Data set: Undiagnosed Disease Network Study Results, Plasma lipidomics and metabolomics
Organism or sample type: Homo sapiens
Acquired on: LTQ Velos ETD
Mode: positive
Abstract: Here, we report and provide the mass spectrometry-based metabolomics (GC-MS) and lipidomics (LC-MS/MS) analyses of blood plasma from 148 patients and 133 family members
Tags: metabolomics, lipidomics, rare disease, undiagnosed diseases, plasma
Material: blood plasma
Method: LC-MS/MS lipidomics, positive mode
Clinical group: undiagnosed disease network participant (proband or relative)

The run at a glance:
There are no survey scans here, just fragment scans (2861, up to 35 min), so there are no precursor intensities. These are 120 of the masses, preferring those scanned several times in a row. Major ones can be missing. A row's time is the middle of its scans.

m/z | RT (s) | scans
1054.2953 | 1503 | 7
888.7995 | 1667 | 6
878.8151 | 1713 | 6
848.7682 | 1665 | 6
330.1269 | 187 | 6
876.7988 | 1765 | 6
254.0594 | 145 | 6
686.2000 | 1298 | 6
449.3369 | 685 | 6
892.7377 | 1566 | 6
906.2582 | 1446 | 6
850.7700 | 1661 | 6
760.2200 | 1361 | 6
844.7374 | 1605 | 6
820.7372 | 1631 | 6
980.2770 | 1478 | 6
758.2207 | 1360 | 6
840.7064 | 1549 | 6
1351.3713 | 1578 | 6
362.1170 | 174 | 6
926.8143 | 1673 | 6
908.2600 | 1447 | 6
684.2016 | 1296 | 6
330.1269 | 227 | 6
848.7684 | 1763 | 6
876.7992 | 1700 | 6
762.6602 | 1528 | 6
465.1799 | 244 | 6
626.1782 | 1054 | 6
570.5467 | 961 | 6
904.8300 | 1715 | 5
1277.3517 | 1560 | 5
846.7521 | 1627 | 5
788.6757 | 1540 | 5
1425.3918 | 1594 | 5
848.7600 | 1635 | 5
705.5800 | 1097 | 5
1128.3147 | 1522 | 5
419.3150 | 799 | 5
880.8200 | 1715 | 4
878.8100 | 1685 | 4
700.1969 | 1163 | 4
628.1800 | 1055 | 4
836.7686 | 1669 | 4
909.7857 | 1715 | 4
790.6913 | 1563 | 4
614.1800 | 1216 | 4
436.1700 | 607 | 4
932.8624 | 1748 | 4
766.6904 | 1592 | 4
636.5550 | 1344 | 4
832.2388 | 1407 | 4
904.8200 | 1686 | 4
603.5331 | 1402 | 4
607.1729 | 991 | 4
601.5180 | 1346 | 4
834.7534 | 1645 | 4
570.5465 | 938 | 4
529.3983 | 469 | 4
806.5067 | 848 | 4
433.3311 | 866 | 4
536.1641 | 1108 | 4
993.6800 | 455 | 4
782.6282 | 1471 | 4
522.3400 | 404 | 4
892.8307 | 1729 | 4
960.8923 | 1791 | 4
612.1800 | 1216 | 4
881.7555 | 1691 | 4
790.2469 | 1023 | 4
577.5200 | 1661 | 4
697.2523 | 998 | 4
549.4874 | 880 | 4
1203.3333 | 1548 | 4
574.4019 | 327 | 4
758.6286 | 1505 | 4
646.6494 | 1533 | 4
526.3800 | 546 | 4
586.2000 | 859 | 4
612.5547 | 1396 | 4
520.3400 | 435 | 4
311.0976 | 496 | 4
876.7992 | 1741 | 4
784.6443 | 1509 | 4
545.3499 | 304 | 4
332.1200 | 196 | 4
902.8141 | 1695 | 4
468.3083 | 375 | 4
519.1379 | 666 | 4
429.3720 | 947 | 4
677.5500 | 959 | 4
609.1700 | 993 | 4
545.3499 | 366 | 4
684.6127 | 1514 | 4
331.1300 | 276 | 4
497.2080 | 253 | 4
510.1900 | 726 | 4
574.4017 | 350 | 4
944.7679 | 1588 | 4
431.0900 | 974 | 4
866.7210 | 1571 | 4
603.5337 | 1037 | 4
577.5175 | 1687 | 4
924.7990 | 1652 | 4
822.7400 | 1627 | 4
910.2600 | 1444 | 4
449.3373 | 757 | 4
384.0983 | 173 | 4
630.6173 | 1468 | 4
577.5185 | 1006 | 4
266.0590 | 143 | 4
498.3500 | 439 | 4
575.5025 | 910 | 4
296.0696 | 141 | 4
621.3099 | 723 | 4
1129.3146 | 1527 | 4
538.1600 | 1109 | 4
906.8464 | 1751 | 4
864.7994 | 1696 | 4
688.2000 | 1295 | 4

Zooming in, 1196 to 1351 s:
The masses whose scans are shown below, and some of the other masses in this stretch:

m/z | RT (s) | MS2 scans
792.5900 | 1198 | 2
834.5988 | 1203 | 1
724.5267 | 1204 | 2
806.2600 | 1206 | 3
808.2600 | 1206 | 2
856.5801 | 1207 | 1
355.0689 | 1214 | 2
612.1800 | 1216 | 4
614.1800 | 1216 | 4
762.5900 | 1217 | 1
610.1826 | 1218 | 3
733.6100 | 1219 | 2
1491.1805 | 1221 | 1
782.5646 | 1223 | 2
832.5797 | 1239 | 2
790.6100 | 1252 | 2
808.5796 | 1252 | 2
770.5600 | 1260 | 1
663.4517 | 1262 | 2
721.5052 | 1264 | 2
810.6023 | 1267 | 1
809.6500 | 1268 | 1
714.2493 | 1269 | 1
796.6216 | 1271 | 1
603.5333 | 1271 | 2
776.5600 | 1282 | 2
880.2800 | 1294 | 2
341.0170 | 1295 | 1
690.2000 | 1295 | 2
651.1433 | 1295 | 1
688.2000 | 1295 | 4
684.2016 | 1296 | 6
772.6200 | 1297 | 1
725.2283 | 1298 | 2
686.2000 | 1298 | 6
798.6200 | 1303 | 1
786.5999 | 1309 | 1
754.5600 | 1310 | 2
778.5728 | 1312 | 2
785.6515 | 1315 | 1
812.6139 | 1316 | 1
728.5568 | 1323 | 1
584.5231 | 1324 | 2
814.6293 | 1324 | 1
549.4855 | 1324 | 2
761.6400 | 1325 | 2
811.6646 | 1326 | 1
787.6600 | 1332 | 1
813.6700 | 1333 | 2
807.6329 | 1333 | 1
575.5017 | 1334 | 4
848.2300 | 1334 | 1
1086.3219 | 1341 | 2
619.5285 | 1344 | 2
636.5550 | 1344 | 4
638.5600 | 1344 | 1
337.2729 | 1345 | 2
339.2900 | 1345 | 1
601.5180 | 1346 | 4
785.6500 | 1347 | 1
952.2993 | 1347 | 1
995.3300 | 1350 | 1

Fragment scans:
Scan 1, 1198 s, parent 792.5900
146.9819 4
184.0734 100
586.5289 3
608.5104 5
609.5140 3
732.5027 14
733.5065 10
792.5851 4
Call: [M+H]+ of PC O-38:6, C46H82NO7P.

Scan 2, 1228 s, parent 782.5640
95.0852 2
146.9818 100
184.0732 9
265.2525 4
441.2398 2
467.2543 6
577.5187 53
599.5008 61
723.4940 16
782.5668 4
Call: Fragments: 723.4940 C39H73NaO8P+, 146.9818 C2H5NaO4P+. [M+Na]+ of PC 34:1, C42H82NO8P.

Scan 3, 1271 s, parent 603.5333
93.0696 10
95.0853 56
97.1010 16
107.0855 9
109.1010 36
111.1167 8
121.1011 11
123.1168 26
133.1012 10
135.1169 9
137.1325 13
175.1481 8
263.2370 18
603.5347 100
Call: The ion is C39H71O4+. Likely class: Glycerolipids.

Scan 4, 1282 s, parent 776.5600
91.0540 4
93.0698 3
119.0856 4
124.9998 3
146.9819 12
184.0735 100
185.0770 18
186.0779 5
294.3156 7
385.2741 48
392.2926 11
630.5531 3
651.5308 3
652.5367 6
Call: The ion is C45H79NO7P+.

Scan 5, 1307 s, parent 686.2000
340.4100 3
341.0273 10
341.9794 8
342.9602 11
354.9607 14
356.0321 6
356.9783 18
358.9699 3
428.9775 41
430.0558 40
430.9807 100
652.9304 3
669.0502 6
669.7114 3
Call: Reads as siloxane background ion. A better scan would help confirm this.

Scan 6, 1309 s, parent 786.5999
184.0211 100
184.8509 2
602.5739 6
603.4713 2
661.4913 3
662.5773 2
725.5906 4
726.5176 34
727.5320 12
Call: The ion is C44H85NO8P+.

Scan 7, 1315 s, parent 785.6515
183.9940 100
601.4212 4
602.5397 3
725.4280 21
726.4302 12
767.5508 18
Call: The ion is C45H90N2O6P+. A better scan would help confirm this.

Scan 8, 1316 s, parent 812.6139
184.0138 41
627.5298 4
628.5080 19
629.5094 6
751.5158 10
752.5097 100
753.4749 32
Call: The ion is C46H87NO8P+. A better scan would help confirm this. Some main peaks are unassigned, so the spectrum may be mixed.

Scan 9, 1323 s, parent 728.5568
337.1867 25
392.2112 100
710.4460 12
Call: A weak lead: PE 36:1, C41H80NO8P, [M+H-H2O]+.

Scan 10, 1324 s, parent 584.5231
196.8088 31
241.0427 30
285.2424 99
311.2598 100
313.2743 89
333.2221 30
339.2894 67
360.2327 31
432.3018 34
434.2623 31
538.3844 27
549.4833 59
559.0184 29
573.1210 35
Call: Assigned product ions: 339.2894 C21H39O3+, 313.2743 C19H37O3+, 311.2598 C19H35O3+, 285.2424 C17H33O3+. diacylglycerol; DG 32:1; C35H66O5; [M+NH4]+.

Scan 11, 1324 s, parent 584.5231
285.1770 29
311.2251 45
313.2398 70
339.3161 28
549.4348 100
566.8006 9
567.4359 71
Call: Best ion formula, uncertain: C35H70NO5+. Some main peaks are unassigned, so the spectrum may be mixed.

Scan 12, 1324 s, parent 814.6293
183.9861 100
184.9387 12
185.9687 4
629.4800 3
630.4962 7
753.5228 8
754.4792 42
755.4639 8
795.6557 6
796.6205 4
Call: The ion is C46H89NO8P+. A better scan would help confirm this.

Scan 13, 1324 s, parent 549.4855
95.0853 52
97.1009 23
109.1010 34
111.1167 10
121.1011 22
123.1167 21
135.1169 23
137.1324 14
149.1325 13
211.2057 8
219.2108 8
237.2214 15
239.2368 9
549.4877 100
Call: C35H65O4+; most likely C35H66O5 as [M+H-H2O]+. No structure assigned. Likely class: Glycerolipids.

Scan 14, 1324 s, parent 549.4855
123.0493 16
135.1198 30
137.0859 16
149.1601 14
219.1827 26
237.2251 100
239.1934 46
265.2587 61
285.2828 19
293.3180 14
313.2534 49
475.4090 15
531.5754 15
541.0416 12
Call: The ion is C35H65O4+. A better scan would help confirm this. Some main peaks are unassigned, so the spectrum may be mixed.

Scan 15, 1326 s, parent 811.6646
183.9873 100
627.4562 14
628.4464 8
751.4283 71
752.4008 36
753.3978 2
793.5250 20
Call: Best ion formula, uncertain: C47H92N2O6P+. A better scan would help confirm this. Some main peaks are unassigned, so the spectrum may be mixed.

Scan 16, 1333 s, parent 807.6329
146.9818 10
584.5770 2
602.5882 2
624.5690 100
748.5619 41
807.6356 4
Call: Neutral losses: C3H9N to 748.5619. Fragments: 748.5619 C42H80NNaO6P+, 146.9818 C2H5NaO4P+. A weak lead: SM 40:2;O2, C45H89N2O6P, [M+Na]+.

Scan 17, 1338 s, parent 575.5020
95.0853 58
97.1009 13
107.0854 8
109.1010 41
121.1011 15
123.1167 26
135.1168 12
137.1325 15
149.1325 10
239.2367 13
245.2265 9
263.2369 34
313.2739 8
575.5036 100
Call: Fragments: 263.2369 C18H31O+, 109.1010 C8H13+, 95.0853 C7H11+. The ion is C37H67O4+. Likely class: Glycerolipids.

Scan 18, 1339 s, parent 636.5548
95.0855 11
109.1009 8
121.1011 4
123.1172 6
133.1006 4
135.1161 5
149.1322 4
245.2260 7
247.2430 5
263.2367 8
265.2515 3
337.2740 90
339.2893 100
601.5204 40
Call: DG 18:1_18:2, C39H70O5, [M+NH4]+; diacylglycerol by its class-specific fragments. Double-bond positions are not determined.

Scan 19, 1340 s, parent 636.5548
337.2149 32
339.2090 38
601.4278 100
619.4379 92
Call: The ion is C39H74NO5+. A better scan would help confirm this. Some main peaks are unassigned, so the spectrum may be mixed.

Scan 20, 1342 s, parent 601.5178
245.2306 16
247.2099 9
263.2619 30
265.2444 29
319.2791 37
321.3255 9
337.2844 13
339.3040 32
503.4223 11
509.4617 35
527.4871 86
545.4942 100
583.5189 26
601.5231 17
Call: Appears at about the same time as scan 18, and together they fit one molecule, C39H70O5, as [M+NH4]+ there and [M+H-H2O]+ here. So this ion is probably C39H69O4+.

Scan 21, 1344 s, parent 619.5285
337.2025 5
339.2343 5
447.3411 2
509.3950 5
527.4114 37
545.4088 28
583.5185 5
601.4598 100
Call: Comes out with scan 18, and together they fit one molecule, C39H70O5, as [M+NH4]+ there and [M+H]+ here. So this ion is probably C39H71O5+.

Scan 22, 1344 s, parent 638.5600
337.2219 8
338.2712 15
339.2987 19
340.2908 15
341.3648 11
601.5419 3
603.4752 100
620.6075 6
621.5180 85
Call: Best ion formula, uncertain: C39H74NO5+. The selected precursor is its M+2 isotope peak.

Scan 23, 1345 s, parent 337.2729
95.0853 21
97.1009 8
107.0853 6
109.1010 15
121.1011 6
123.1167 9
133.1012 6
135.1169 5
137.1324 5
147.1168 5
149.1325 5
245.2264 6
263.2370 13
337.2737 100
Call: The ion is C21H37O3+.

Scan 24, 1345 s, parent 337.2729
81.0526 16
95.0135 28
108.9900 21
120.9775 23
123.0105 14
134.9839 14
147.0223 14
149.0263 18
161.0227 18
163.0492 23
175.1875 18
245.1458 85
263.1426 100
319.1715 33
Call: Best ion formula, uncertain: C21H37O3+. Some main peaks are unassigned, so the spectrum may be mixed.

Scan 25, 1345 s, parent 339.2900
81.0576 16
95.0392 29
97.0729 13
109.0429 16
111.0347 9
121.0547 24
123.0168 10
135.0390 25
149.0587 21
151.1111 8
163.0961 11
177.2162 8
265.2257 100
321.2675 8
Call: Best ion formula, uncertain: C21H39O3+. A better scan would help confirm this. Some main peaks are unassigned, so the spectrum may be mixed.

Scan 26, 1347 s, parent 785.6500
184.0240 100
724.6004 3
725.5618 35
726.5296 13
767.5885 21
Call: The ion is C45H90N2O6P+. A better scan would help confirm this.

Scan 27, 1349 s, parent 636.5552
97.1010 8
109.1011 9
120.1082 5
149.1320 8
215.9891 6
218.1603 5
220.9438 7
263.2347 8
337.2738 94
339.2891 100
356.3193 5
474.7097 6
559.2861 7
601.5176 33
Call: Fragment formulas: 339.2891 C21H39O3+, 337.2738 C21H37O3+. Level 3: DG 18:1_18:2 | C39H70O5 | [M+NH4]+.

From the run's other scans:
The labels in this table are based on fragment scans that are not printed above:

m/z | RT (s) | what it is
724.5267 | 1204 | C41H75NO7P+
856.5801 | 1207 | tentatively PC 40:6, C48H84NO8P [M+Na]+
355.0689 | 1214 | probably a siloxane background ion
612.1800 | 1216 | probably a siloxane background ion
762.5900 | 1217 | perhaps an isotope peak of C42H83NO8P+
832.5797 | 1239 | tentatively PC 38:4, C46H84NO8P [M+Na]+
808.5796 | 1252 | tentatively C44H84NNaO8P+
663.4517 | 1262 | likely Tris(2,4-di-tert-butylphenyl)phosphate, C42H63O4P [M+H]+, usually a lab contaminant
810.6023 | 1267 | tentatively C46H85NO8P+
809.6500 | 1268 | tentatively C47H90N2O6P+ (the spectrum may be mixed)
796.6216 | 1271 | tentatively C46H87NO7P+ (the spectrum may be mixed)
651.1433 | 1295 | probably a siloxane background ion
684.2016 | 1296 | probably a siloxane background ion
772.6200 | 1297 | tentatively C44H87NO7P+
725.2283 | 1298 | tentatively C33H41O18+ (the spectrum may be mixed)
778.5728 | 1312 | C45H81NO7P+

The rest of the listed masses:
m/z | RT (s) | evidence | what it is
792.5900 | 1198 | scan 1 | PC O-38:6, C46H82NO7P [M+H]+
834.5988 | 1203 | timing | probably [M+H]+ of the molecule that gives 856.5801 (tentatively PC 40:6)
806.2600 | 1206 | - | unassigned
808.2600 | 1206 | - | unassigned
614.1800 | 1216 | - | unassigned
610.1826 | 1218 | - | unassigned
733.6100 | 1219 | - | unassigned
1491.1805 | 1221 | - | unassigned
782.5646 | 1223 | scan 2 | PC 34:1, C42H82NO8P [M+Na]+
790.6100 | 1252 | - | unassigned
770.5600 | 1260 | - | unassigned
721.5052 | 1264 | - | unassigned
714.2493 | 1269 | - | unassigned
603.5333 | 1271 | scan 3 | C39H71O4+
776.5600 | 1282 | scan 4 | C45H79NO7P+
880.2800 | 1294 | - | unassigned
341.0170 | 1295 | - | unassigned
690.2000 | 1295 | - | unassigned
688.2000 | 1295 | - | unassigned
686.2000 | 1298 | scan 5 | probably a siloxane background ion
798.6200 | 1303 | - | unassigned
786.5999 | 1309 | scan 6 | probably C44H85NO8P+
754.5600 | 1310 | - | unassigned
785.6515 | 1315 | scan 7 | probably C45H90N2O6P+
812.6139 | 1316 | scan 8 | probably C46H87NO8P+ (the spectrum may be mixed)
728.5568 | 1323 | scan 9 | tentatively PE 36:1, C41H80NO8P [M+H-H2O]+
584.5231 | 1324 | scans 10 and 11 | DG 32:1, C35H66O5 [M+NH4]+
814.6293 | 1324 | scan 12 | probably C46H89NO8P+
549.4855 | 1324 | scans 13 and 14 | probably C35H66O5 [M+H-H2O]+
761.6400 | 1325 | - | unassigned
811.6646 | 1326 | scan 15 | tentatively C47H92N2O6P+ (the spectrum may be mixed)
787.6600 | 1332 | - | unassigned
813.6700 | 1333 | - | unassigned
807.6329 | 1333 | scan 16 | tentatively SM 40:2;O2, C45H89N2O6P [M+Na]+
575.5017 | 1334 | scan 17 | C37H67O4+
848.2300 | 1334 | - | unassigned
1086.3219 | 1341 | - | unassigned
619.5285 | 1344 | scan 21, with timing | probably [M+H]+ of the molecule that gives 636.5550 (DG 18:1_18:2)
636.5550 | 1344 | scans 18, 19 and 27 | DG 18:1_18:2, C39H70O5 [M+NH4]+
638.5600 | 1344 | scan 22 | perhaps an isotope peak of C39H74NO5+
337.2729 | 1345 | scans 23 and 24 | C21H37O3+
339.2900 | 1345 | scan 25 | tentatively C21H39O3+ (the spectrum may be mixed)
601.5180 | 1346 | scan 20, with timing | probably [M+H-H2O]+ of the molecule that gives 636.5550 (DG 18:1_18:2)
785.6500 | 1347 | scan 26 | probably C45H90N2O6P+
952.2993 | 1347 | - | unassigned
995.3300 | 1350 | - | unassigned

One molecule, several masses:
- At 1207 s, 2 masses probably come from one molecule, tentatively PC 40:6 (C48H84NO8P): 856.5801 [M+Na]+ and 834.5988 [M+H]+.
- At 1344 s, 3 masses probably come from one molecule, DG 18:1_18:2 (C39H70O5): 636.5550 [M+NH4]+, 619.5285 [M+H]+ and 601.5180 [M+H-H2O]+.